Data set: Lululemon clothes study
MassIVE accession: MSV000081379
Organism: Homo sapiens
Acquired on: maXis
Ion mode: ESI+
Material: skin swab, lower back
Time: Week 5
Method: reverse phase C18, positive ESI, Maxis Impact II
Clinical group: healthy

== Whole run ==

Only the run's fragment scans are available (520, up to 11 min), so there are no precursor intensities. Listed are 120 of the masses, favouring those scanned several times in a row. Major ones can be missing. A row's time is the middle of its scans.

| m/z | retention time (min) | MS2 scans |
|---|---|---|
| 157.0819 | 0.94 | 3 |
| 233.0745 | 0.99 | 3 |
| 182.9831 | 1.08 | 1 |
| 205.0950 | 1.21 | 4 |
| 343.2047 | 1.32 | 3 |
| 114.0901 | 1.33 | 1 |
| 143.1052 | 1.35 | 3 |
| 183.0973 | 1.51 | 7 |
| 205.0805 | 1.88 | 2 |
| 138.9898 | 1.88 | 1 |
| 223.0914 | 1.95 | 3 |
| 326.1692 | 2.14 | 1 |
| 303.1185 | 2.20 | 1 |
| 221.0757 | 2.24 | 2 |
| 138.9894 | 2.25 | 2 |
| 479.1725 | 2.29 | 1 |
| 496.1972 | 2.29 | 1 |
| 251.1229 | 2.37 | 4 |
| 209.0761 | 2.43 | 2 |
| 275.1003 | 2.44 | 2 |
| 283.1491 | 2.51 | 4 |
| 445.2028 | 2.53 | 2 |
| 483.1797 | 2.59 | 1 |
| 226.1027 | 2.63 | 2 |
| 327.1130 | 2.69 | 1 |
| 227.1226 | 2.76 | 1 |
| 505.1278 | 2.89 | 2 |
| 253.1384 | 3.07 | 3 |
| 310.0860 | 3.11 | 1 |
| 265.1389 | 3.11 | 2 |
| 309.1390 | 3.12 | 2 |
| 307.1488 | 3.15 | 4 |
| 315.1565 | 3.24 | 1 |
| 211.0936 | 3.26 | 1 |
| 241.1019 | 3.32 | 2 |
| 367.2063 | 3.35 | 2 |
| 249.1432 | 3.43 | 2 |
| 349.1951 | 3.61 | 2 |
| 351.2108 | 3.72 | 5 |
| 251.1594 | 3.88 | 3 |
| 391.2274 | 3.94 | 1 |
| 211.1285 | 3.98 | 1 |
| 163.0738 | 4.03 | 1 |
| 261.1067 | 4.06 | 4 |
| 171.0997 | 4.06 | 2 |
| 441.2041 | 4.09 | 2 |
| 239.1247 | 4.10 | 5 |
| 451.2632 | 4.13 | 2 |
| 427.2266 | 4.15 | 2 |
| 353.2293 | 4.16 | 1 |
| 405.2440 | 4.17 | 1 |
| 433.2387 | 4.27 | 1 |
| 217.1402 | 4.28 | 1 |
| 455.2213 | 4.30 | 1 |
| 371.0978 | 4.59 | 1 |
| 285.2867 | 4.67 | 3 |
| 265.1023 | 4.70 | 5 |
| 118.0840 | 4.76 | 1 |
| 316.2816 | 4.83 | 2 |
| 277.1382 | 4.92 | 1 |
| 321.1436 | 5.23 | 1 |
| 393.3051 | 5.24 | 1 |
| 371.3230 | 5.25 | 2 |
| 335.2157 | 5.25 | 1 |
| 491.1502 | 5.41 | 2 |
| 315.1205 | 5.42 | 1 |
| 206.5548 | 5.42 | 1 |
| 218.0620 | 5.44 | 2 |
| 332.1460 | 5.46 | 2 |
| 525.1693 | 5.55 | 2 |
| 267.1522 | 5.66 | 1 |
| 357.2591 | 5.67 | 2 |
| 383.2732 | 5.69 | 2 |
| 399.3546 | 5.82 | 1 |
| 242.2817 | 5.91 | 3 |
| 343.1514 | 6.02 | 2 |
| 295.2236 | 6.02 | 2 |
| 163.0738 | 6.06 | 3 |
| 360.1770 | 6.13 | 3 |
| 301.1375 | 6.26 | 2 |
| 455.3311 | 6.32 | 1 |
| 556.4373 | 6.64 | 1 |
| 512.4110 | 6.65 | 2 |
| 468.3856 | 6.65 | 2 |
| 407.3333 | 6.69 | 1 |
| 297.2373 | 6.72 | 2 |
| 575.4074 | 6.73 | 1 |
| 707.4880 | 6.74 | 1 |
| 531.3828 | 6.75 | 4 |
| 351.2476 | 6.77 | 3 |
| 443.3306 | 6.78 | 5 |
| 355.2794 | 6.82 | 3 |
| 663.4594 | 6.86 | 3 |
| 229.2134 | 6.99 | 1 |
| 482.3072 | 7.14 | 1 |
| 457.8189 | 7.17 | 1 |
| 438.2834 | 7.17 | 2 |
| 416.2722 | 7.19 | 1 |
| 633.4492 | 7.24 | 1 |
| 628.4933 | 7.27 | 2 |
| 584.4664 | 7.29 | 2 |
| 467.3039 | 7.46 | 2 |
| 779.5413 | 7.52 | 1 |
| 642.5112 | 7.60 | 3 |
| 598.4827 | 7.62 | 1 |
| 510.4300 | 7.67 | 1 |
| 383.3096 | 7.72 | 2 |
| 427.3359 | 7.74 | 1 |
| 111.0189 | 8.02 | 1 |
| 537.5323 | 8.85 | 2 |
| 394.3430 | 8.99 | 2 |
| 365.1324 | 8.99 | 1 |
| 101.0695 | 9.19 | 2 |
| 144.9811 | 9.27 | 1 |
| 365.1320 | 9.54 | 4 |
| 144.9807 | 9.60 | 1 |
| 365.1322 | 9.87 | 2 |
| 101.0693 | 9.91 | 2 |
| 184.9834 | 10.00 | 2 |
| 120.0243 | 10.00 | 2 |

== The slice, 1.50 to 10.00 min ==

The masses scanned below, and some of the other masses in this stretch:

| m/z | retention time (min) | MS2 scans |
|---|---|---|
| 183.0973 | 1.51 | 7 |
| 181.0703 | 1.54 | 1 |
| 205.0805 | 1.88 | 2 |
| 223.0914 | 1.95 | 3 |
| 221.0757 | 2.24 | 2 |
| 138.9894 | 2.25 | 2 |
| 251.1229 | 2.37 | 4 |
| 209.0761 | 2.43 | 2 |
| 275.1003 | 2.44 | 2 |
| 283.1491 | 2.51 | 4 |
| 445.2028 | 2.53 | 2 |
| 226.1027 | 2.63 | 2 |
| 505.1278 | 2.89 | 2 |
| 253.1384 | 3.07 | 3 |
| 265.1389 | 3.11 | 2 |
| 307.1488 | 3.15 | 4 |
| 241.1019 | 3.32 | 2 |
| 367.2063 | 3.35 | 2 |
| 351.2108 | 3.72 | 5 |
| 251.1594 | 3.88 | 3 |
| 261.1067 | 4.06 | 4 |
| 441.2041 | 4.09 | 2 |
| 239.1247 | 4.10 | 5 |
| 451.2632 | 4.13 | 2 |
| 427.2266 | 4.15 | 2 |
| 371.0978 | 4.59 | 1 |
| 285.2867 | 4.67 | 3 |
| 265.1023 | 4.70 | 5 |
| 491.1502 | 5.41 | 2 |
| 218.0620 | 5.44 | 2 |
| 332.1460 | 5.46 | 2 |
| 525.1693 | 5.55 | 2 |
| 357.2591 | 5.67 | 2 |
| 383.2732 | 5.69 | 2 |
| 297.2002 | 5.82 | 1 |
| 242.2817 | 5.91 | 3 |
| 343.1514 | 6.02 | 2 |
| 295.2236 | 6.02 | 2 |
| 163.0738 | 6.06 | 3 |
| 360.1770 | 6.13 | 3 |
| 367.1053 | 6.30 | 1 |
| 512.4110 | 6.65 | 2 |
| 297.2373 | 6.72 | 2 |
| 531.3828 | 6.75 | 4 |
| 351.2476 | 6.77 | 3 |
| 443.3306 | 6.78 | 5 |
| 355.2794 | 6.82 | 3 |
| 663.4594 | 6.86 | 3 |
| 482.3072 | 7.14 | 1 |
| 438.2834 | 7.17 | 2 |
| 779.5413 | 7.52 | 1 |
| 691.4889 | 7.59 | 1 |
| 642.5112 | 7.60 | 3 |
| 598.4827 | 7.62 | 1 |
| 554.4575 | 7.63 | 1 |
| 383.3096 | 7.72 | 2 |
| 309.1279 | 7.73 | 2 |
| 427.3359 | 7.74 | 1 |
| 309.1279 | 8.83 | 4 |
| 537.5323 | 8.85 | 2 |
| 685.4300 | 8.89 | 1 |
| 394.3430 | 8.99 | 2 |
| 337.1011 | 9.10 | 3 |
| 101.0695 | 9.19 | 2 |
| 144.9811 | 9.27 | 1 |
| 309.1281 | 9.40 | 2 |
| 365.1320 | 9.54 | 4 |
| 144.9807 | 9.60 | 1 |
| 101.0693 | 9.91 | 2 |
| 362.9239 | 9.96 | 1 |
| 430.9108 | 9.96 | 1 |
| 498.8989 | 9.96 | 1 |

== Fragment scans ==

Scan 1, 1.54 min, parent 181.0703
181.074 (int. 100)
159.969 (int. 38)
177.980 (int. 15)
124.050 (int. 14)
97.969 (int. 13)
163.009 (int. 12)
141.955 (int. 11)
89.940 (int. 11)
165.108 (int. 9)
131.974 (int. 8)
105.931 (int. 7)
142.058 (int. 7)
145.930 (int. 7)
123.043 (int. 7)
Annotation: Likely inorganic or metal-containing ion. This scan alone may not settle the call.

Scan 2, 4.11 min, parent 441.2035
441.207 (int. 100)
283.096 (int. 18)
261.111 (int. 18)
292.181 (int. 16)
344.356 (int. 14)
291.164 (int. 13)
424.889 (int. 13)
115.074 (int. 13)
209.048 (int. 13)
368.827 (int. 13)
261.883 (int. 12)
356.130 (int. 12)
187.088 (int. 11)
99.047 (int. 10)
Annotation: Ion formula probably C20H34NaO9+. This ion alone may not settle the call.

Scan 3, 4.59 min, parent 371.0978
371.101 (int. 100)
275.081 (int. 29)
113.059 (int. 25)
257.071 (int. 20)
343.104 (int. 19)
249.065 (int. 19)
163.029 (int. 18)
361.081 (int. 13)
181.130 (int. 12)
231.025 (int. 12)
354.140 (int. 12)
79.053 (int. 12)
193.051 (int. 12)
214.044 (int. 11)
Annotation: Neutral losses: CO to 343.104. Tentative formulas, best first: C13H21N2NaO7P+ 0.10. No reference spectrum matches.

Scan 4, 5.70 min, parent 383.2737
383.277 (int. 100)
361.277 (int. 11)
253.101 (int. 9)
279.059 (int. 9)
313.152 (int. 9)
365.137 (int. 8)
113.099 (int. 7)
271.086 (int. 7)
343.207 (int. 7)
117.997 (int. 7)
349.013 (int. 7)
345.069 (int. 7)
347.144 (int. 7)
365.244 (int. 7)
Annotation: Ion formula probably C20H40NaO5+. This ion alone may not settle the call.

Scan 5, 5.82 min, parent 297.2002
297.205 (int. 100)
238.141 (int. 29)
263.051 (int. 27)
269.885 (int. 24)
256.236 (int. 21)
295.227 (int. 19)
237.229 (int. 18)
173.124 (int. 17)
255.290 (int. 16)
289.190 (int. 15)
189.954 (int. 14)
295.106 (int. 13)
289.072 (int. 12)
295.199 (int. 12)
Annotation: Ion formula probably C15H30NaO4+. This ion alone may not settle the call. Some main peaks are unassigned, so the spectrum may be mixed.

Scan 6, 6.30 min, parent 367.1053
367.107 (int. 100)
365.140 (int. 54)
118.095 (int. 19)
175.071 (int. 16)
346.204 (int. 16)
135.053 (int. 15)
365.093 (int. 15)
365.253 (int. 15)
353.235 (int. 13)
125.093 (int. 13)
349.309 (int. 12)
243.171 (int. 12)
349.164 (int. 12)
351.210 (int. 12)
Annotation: Ion formula probably C20H21ClNaO3+. This ion alone may not settle the call.

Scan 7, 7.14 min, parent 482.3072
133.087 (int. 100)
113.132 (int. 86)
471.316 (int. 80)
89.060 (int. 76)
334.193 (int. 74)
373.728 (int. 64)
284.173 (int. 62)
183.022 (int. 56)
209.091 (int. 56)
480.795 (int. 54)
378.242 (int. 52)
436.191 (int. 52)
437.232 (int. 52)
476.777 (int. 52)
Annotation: Ion formula probably C26H44NO7+. This spectrum alone may not be enough to confirm it.

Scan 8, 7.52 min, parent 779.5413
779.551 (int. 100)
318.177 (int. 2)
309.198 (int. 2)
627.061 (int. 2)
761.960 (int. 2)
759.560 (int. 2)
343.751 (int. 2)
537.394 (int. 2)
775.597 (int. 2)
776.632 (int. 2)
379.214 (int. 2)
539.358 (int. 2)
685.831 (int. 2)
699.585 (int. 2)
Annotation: Ion formula probably C39H80NaO13+. This ion alone may not settle the call.

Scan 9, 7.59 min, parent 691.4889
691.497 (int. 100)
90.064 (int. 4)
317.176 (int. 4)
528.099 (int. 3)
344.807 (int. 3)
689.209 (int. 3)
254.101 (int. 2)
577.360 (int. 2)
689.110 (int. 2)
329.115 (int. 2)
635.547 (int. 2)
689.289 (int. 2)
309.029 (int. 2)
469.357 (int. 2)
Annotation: Ion formula probably C35H72NaO11+. This ion alone may not settle the call.

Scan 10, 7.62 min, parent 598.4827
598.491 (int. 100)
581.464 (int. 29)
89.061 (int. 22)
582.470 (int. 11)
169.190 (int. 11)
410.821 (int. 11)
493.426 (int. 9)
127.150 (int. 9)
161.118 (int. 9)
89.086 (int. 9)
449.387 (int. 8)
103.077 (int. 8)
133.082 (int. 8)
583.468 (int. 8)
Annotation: Ion formula probably C31H68NO9+. This scan alone may not settle the call.

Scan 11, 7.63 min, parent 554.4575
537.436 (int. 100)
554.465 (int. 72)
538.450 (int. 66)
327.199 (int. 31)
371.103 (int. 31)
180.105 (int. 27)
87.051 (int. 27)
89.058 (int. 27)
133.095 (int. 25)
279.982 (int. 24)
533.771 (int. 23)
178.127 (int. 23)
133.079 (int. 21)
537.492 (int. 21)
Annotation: Ion formula probably C29H64NO8+. This scan alone may not settle the call. Some main peaks are unassigned, so the spectrum may be mixed.

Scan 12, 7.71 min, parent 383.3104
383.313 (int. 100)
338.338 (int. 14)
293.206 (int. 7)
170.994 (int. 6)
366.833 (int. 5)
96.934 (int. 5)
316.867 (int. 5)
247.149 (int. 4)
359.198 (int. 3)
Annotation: The ion is C21H44NaO4+. This ion alone may not settle the call.

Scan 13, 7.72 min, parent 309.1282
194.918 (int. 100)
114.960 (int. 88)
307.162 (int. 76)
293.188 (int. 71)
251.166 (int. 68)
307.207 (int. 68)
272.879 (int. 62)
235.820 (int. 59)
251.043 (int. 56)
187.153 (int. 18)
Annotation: Ion formula probably C14H22NaO6+. This ion alone may not settle the call. Some main peaks are unassigned, so the spectrum may be mixed.

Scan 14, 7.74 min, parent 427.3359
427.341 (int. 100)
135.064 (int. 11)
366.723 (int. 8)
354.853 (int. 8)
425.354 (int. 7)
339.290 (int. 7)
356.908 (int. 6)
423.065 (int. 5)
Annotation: Ion formula probably C23H48NaO5+. This ion alone may not settle the call.

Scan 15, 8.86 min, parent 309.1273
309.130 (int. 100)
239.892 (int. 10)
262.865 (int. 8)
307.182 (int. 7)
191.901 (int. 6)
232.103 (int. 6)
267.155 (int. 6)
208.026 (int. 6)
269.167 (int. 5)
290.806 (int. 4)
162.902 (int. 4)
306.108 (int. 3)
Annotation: Ion formula probably C14H22NaO6+. This ion alone may not settle the call.

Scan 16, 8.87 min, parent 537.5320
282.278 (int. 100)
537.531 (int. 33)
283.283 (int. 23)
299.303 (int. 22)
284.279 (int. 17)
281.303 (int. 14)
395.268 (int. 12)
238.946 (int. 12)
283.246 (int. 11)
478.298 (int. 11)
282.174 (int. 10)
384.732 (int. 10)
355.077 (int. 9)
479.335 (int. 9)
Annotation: Tentatively N-[2-(hexadecanoylamino)ethyl]hexadecanamide, CCCCCCCCCCCCCCCC(=O)NCCNC(=O)CCCCCCCCCCCCCCC or a related isomer (C34H68N2O2, [M+H]+). Likely class: Fatty Acyls. This scan alone may not settle the call.
Fragment ions:
- m/z 282.278 C18H36NO+
- m/z 299.303 C18H39N2O+
- m/z 537.531 C34H69N2O2+ precursor

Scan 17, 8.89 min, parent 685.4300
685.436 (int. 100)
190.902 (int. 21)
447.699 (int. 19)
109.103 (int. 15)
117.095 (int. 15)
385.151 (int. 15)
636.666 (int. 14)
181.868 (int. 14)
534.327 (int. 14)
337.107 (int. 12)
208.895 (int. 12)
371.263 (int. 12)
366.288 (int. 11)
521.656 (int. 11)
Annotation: Ion formula probably C42H63NaO4P+. This ion alone may not settle the call.

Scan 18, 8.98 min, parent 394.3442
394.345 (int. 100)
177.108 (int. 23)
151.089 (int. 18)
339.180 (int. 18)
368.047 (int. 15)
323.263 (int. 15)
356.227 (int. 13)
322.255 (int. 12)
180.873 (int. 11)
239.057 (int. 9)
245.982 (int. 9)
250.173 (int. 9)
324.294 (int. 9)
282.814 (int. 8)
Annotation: Ion formula probably C28H44N+. This scan alone may not settle the call.

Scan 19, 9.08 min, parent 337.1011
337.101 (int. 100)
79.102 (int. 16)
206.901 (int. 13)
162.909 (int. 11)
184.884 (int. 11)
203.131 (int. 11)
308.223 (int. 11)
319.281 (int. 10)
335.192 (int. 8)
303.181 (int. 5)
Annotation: Ion formula probably C18H18NaO5+. This ion alone may not settle the call.

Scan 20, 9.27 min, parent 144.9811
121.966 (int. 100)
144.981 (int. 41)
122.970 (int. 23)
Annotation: The ion is C5H2N2NaS+. This scan alone may not settle the call. Some main peaks are unassigned, so the spectrum may be mixed.

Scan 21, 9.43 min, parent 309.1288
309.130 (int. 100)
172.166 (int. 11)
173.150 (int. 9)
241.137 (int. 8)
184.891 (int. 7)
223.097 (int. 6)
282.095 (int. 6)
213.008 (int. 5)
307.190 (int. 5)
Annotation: Ion formula probably C14H22NaO6+. This ion alone may not settle the call.

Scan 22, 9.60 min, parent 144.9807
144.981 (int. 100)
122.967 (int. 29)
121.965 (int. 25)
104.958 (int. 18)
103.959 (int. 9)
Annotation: Likely inorganic or metal-containing ion. This scan alone may not settle the call.

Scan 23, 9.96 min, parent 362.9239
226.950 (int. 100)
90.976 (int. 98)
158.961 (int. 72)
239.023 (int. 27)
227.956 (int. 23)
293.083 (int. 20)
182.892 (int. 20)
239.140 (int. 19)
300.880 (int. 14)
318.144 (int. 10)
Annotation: Likely salt cluster ion.

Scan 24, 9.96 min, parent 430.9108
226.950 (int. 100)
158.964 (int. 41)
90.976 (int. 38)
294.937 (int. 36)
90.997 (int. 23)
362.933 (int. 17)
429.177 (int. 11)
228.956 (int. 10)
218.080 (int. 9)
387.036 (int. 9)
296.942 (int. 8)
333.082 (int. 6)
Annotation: Likely salt cluster ion.

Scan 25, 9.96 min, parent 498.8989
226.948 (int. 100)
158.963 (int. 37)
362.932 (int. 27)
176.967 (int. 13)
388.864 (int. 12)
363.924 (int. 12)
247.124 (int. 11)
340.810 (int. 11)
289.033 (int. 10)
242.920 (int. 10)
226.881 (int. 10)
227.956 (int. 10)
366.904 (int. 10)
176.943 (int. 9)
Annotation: Likely salt cluster ion. This scan alone may not settle the call.

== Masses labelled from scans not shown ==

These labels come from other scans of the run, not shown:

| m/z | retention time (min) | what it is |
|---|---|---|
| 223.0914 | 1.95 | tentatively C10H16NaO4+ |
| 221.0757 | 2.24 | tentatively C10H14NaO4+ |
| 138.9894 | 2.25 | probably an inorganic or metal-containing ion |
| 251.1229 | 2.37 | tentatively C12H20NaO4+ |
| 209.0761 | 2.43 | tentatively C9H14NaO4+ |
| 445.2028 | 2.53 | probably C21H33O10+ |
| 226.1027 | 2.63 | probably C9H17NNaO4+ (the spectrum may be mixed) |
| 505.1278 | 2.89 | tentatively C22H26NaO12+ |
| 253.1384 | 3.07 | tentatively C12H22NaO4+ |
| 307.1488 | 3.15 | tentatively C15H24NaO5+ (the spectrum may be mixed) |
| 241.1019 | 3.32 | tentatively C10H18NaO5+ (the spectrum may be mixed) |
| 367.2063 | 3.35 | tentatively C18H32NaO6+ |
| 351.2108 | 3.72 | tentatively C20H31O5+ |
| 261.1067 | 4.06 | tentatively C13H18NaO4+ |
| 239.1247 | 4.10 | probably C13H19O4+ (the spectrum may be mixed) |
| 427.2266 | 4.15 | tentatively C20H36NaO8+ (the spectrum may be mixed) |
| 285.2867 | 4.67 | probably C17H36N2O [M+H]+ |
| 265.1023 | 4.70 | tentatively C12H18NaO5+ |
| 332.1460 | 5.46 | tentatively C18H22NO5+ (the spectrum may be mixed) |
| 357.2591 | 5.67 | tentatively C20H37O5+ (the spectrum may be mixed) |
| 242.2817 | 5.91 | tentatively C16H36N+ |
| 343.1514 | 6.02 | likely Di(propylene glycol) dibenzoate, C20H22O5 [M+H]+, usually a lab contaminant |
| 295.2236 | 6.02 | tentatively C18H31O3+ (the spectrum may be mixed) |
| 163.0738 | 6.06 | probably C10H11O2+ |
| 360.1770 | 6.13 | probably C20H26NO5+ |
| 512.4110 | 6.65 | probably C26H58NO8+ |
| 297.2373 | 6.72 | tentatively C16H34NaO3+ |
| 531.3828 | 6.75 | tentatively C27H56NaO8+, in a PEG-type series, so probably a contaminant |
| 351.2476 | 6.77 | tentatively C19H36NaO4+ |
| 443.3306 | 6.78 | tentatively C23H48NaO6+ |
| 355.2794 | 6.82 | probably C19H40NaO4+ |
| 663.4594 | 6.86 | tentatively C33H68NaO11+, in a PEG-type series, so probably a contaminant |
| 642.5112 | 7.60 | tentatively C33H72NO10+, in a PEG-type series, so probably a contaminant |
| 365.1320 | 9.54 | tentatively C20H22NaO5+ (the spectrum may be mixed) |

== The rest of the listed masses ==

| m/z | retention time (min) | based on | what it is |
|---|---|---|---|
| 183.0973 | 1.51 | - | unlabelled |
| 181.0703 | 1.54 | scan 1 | probably an inorganic or metal-containing ion |
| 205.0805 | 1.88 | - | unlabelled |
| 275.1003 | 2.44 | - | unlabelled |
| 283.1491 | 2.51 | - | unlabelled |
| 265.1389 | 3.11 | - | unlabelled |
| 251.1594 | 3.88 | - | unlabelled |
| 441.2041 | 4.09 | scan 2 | tentatively C20H34NaO9+ |
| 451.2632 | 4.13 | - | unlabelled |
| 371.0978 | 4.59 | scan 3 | unlabelled |
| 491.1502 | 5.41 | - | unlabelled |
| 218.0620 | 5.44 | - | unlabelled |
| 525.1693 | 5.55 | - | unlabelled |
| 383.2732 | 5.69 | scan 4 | tentatively C20H40NaO5+ |
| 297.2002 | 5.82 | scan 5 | tentatively C15H30NaO4+ (the spectrum may be mixed) |
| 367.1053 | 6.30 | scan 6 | tentatively C20H21ClNaO3+ |
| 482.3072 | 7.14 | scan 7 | tentatively C26H44NO7+ |
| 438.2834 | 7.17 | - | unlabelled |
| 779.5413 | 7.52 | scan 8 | tentatively C39H80NaO13+ |
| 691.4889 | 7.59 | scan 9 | tentatively C35H72NaO11+ |
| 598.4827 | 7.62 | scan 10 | tentatively C31H68NO9+, in a PEG-type series, so probably a contaminant |
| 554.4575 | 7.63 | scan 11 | tentatively C29H64NO8+ (the spectrum may be mixed), in a PEG-type series, so probably a contaminant |
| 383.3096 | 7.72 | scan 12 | probably C21H44NaO4+ |
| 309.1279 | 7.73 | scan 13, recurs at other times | tentatively C14H22NaO6+ (the spectrum may be mixed) (perhaps background, or a peak's tail) |
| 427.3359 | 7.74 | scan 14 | tentatively C23H48NaO5+ |
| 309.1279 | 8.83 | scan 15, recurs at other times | tentatively C14H22NaO6+ (perhaps background, or a peak's tail) |
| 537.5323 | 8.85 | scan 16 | tentatively N-[2-(hexadecanoylamino)ethyl]hexadecanamide or an isomer, C34H68N2O2 [M+H]+, usually a lab contaminant |
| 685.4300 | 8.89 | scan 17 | tentatively C42H63NaO4P+ |
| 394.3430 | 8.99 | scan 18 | tentatively C28H44N+ |
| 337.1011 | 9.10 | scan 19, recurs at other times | tentatively C18H18NaO5+ (perhaps background, or a peak's tail) |
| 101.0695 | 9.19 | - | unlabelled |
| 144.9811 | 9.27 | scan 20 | probably C5H2N2NaS+ (the spectrum may be mixed) |
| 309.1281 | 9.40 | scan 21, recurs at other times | tentatively C14H22NaO6+ (perhaps background, or a peak's tail) |
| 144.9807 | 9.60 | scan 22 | probably an inorganic or metal-containing ion |
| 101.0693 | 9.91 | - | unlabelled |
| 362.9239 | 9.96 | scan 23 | probably a salt cluster ion |
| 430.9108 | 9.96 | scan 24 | probably a salt cluster ion |
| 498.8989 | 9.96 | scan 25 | probably a salt cluster ion |